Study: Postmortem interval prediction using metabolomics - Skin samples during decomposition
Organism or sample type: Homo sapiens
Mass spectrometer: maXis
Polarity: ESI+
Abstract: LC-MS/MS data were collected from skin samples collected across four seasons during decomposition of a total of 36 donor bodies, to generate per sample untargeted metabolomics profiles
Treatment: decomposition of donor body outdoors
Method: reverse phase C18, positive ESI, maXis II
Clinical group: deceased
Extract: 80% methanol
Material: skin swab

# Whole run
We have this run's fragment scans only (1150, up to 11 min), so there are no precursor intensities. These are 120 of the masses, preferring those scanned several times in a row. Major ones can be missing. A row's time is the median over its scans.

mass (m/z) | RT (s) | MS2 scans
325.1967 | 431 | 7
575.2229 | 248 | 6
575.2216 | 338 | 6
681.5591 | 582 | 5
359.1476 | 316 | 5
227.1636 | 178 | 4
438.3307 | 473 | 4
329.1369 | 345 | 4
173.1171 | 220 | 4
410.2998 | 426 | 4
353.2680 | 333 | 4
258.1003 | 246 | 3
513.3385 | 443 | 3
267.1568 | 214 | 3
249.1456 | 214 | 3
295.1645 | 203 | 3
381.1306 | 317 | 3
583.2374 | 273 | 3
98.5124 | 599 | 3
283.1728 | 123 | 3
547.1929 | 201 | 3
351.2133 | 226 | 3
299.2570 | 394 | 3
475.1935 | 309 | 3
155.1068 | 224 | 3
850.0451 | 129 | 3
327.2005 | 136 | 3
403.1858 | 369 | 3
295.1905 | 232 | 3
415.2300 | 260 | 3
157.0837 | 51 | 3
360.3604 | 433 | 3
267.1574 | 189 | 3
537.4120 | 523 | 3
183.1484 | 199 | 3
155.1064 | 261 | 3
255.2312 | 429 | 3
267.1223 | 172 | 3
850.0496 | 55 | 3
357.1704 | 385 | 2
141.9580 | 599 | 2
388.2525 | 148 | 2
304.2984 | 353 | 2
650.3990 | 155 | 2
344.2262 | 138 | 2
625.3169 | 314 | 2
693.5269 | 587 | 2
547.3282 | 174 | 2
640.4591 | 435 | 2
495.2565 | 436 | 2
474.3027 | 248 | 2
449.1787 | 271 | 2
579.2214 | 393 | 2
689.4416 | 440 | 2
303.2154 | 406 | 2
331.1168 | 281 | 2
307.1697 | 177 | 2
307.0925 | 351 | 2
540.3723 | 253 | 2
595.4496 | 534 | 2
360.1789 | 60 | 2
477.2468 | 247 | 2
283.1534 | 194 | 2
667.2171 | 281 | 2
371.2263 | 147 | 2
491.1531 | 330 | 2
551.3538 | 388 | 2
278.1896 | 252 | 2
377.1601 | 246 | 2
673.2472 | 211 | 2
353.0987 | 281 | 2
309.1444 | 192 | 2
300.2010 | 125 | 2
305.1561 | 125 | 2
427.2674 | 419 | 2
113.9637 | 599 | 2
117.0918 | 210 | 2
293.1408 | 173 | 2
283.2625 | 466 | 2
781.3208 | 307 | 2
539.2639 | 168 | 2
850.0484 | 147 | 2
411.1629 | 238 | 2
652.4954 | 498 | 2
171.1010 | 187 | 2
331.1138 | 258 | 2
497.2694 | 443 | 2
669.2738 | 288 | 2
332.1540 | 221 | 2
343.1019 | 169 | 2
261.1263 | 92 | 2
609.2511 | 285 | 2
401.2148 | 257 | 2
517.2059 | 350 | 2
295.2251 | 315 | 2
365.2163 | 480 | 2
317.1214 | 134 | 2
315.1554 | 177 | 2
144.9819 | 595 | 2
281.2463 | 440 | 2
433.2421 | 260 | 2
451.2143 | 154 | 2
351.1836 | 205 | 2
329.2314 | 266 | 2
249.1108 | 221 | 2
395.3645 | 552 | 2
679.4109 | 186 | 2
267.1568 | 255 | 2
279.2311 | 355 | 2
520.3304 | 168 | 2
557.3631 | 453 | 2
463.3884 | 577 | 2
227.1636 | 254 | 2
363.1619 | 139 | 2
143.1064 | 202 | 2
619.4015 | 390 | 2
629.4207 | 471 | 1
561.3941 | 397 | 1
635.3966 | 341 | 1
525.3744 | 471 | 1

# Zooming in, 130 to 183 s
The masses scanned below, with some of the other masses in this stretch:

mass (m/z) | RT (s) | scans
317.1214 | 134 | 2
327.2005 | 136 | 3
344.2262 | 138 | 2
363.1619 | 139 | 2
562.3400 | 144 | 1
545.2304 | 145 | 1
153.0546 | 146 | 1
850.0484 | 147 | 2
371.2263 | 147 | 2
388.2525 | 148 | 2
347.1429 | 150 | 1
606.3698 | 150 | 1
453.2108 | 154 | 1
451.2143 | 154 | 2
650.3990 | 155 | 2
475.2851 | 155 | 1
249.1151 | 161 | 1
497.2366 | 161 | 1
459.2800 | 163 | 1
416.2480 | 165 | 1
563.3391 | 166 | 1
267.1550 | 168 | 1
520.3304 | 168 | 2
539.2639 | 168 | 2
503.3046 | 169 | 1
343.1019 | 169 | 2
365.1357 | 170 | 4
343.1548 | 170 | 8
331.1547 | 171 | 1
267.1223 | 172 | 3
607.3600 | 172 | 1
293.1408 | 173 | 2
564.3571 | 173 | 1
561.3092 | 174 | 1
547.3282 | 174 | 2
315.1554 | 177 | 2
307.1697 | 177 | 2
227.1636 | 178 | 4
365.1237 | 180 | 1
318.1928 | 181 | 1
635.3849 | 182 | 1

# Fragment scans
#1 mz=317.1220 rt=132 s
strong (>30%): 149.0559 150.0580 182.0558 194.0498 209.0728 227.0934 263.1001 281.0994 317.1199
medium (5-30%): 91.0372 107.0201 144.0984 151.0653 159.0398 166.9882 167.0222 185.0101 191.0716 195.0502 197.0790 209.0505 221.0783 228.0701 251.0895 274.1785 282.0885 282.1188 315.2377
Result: Composition C14H21O8+; not identified further. This scan alone may not settle the call. Some main peaks are unassigned, so the spectrum may be mixed.

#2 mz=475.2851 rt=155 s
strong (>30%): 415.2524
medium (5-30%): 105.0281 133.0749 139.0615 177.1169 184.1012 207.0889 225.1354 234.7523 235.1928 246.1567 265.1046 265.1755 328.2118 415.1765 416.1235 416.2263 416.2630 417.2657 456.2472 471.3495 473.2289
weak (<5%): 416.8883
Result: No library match. No formula scored well.

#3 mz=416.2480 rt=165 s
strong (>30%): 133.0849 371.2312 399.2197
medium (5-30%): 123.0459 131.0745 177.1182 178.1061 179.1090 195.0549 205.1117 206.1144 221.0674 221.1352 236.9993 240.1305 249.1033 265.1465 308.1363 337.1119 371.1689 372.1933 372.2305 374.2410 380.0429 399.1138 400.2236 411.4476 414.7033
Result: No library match. No formula scored well. Losses from the precursor: NH3 to 399.2197, C2H2O to 374.2410, CH3NO to 371.2312.

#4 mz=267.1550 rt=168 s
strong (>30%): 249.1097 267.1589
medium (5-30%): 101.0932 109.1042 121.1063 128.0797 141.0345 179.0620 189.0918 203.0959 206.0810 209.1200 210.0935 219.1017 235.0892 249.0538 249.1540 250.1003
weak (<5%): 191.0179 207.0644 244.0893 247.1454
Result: Tentative composition C13H24NaO4+. This ion alone may not settle the call.

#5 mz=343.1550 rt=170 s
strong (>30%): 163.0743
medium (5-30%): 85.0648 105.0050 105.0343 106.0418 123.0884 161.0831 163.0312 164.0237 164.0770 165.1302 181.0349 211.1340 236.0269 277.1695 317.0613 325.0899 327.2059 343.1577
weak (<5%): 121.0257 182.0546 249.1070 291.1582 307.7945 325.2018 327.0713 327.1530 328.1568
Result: [M+H]+ of C20H22O5, probably Di(propylene glycol) dibenzoate, CC(COCC(C)OC(=O)c1ccccc1)OC(=O)c1ccccc1.
Chance of each structure for C20H22O5 [M+H]+: Di(propylene glycol) dibenzoate, CC(COCC(C)OC(=O)c1ccccc1)OC(=O)c1ccccc1, p=0.79; not listed, p=0.21

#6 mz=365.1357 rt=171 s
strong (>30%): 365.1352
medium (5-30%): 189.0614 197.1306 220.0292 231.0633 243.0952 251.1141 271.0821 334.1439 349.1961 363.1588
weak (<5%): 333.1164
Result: Tentative composition C20H22NaO5+. This ion alone may not settle the call.

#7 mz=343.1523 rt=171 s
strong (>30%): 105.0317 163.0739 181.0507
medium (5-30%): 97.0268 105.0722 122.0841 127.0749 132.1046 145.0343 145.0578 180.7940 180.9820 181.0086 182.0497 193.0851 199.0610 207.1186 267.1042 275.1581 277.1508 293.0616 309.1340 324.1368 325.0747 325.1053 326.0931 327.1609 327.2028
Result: [M+H]+ of C20H22O5; best candidate, uncertain: Di(propylene glycol) dibenzoate, CC(COCC(C)OC(=O)c1ccccc1)OC(=O)c1ccccc1. Likely class: Benzene and substituted derivatives.
Chance of each structure for C20H22O5 [M+H]+: Di(propylene glycol) dibenzoate, CC(COCC(C)OC(=O)c1ccccc1)OC(=O)c1ccccc1, p=0.52; 2-(2-benzoyloxypropoxy)propyl benzoate, CC(COC(=O)c1ccccc1)OCC(C)OC(=O)c1ccccc1, p=0.07; 3-(3-benzoyloxypropoxy)propyl benzoate, O=C(OCCCOCCCOC(=O)c1ccccc1)c1ccccc1, p=0.06; not listed, p=0.35

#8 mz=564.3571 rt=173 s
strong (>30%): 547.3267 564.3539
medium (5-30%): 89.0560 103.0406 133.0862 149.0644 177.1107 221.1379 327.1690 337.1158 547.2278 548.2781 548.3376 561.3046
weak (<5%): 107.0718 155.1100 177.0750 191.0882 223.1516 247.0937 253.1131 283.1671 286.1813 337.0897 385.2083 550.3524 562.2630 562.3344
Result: [M+NH4]+ of C24H50O13, probably dodecaethylene glycol, OCCOCCOCCOCCOCCOCCOCCOCCOCCOCCOCCOCCO.
Chance of each structure for C24H50O13 [M+NH4]+: dodecaethylene glycol, OCCOCCOCCOCCOCCOCCOCCOCCOCCOCCOCCOCCO, p=0.83; not listed, p=0.17

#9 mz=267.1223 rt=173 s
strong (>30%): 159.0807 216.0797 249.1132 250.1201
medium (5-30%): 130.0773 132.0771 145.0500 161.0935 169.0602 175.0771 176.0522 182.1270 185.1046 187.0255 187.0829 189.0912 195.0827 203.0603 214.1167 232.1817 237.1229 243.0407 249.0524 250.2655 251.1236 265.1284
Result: Tentative composition C14H19O5+.

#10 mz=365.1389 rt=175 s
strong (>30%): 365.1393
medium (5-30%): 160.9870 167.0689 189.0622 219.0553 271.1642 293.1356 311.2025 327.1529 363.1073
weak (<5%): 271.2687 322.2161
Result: Tentative composition C20H22NaO5+. This ion alone may not settle the call.

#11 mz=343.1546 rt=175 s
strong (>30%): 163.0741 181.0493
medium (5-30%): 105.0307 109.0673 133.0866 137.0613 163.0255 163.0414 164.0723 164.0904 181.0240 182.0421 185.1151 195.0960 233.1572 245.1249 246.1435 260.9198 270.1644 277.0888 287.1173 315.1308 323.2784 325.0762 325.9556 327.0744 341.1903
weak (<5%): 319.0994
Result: [M+H]+ of C20H22O5; probably Di(propylene glycol) dibenzoate, CC(COCC(C)OC(=O)c1ccccc1)OC(=O)c1ccccc1 or a near isomer.
Chance of each structure for C20H22O5 [M+H]+: Di(propylene glycol) dibenzoate, CC(COCC(C)OC(=O)c1ccccc1)OC(=O)c1ccccc1, p=0.43; 2-(2-benzoyloxypropoxy)propyl benzoate, CC(COC(=O)c1ccccc1)OCC(C)OC(=O)c1ccccc1, p=0.03; not listed, p=0.54

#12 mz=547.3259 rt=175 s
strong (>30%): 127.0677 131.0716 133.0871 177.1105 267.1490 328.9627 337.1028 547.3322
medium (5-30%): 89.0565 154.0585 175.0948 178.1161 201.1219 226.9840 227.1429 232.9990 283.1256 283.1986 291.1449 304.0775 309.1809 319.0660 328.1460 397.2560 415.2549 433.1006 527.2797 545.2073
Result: Appears at about the same time as scan 8, and together they fit one molecule, C24H50O13, as [M+NH4]+ there and [M+H]+ here. The ion is then C24H51O13+.

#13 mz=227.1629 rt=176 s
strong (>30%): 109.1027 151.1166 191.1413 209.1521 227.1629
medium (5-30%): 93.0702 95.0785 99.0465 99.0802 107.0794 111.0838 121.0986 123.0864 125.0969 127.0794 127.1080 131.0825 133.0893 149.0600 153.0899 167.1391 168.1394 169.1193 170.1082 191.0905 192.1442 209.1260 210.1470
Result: Composition C13H23O3+; not identified further.

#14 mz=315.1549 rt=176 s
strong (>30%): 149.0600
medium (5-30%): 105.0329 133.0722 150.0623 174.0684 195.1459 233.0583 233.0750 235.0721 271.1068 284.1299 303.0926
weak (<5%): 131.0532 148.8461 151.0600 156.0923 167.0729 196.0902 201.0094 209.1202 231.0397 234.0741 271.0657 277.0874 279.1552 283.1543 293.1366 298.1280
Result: Tentative composition C17H24NaO4+. This ion alone may not settle the call.

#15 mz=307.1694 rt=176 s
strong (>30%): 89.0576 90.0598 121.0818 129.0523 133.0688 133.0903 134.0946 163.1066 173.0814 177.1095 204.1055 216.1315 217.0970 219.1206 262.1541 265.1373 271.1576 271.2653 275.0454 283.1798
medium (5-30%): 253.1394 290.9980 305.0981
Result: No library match. No formula scored well. Losses from the precursor: 3 H2O to 253.1394. Fragments with one fitting formula: 163.1066 C6H15N2O3+.

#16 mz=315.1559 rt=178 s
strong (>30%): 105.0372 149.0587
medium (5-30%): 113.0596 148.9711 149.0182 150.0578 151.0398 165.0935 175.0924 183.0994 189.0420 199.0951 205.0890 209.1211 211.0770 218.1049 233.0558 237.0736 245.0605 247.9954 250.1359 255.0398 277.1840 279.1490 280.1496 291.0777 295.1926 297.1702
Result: Tentative composition C17H24NaO4+. This ion alone may not settle the call. Some main peaks are unassigned, so the spectrum may be mixed.

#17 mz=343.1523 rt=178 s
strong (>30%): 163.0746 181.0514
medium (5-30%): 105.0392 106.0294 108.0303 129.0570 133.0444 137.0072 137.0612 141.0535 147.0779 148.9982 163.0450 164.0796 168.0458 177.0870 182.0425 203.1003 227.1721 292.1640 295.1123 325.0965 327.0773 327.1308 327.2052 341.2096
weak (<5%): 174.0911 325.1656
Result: [M+H]+ of C20H22O5, probably Di(propylene glycol) dibenzoate, CC(COCC(C)OC(=O)c1ccccc1)OC(=O)c1ccccc1. This scan alone may not settle the call.
Chance of each structure for C20H22O5 [M+H]+: Di(propylene glycol) dibenzoate, CC(COCC(C)OC(=O)c1ccccc1)OC(=O)c1ccccc1, p=0.79; 2-(2-benzoyloxypropoxy)propyl benzoate, CC(COC(=O)c1ccccc1)OCC(C)OC(=O)c1ccccc1, p=0.03; not listed, p=0.18

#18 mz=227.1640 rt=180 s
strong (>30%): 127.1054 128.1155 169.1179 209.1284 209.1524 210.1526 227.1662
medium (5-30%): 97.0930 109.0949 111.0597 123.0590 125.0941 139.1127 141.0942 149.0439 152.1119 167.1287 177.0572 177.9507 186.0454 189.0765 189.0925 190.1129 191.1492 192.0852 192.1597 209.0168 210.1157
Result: Composition C13H23O3+; not identified further. This scan alone may not settle the call.

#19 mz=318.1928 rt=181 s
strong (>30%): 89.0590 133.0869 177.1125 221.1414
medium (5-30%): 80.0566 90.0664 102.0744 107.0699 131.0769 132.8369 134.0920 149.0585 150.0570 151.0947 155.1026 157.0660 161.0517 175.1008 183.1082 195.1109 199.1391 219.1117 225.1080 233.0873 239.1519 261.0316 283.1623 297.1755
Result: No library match. No formula scored well. Fragments with one fitting formula: 107.0699 C4H11O3+, 89.0590 C4H9O2+. Often a marker: 89.0590 (polyethylene glycol unit); isomers are possible.

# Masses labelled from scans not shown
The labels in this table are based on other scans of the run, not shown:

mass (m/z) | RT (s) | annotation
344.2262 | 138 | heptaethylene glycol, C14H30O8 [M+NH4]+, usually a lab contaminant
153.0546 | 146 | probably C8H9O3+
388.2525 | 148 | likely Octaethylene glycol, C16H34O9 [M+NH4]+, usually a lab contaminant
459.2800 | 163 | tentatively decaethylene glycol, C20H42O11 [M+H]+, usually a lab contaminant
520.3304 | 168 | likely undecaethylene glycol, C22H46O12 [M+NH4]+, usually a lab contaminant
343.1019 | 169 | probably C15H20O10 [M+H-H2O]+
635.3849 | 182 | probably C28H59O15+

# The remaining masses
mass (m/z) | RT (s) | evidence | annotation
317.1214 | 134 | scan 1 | probably C14H21O8+ (the spectrum may be mixed)
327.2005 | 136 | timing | probably [M+H]+ of the molecule that gives 344.2262 (heptaethylene glycol), usually a lab contaminant
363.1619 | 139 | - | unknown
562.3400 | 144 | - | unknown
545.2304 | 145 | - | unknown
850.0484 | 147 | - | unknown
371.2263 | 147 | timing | probably [M+H]+ of the molecule that gives 388.2525 (likely Octaethylene glycol), usually a lab contaminant
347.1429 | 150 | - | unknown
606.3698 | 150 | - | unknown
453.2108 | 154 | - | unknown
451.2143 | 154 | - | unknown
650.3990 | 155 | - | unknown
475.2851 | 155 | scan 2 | unknown
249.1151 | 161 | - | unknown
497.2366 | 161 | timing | probably [M+K]+ of the molecule that gives 459.2800 (tentatively decaethylene glycol), usually a lab contaminant
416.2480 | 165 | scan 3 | unknown
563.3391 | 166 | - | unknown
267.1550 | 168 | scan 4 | tentatively C13H24NaO4+
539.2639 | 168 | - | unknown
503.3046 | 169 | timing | probably [M+H]+ of the molecule that gives 520.3304 (likely undecaethylene glycol), usually a lab contaminant
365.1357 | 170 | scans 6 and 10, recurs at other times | tentatively C20H22NaO5+ (perhaps background, or a peak's tail)
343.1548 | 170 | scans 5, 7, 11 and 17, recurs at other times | likely Di(propylene glycol) dibenzoate, C20H22O5 [M+H]+, usually a lab contaminant (perhaps background, or a peak's tail)
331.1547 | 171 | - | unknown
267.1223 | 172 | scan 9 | tentatively C14H19O5+
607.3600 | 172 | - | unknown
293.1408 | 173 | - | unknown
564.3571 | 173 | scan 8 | likely dodecaethylene glycol, C24H50O13 [M+NH4]+, usually a lab contaminant
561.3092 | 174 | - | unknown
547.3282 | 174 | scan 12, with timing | probably [M+H]+ of the molecule that gives 564.3571 (likely dodecaethylene glycol), usually a lab contaminant
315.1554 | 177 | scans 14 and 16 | tentatively C17H24NaO4+
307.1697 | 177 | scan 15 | unknown
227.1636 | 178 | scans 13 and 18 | probably C13H23O3+
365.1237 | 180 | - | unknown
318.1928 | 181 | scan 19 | unknown

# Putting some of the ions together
- At 138 s, 2 masses probably come from one molecule, heptaethylene glycol (C14H30O8), usually a lab contaminant: 344.2262 [M+NH4]+ and 327.2005 [M+H]+.
- At 148 s, 2 masses probably come from one molecule, likely Octaethylene glycol (C16H34O9), usually a lab contaminant: 388.2525 [M+NH4]+ and 371.2263 [M+H]+.
- At 163 s, 2 masses probably come from one molecule, tentatively decaethylene glycol (C20H42O11), usually a lab contaminant: 459.2800 [M+H]+ and 497.2366 [M+K]+.
- At 168 s, 2 masses probably come from one molecule, likely undecaethylene glycol (C22H46O12), usually a lab contaminant: 520.3304 [M+NH4]+ and 503.3046 [M+H]+.
- At 173 s, 2 masses probably come from one molecule, likely dodecaethylene glycol (C24H50O13), usually a lab contaminant: 564.3571 [M+NH4]+ and 547.3282 [M+H]+.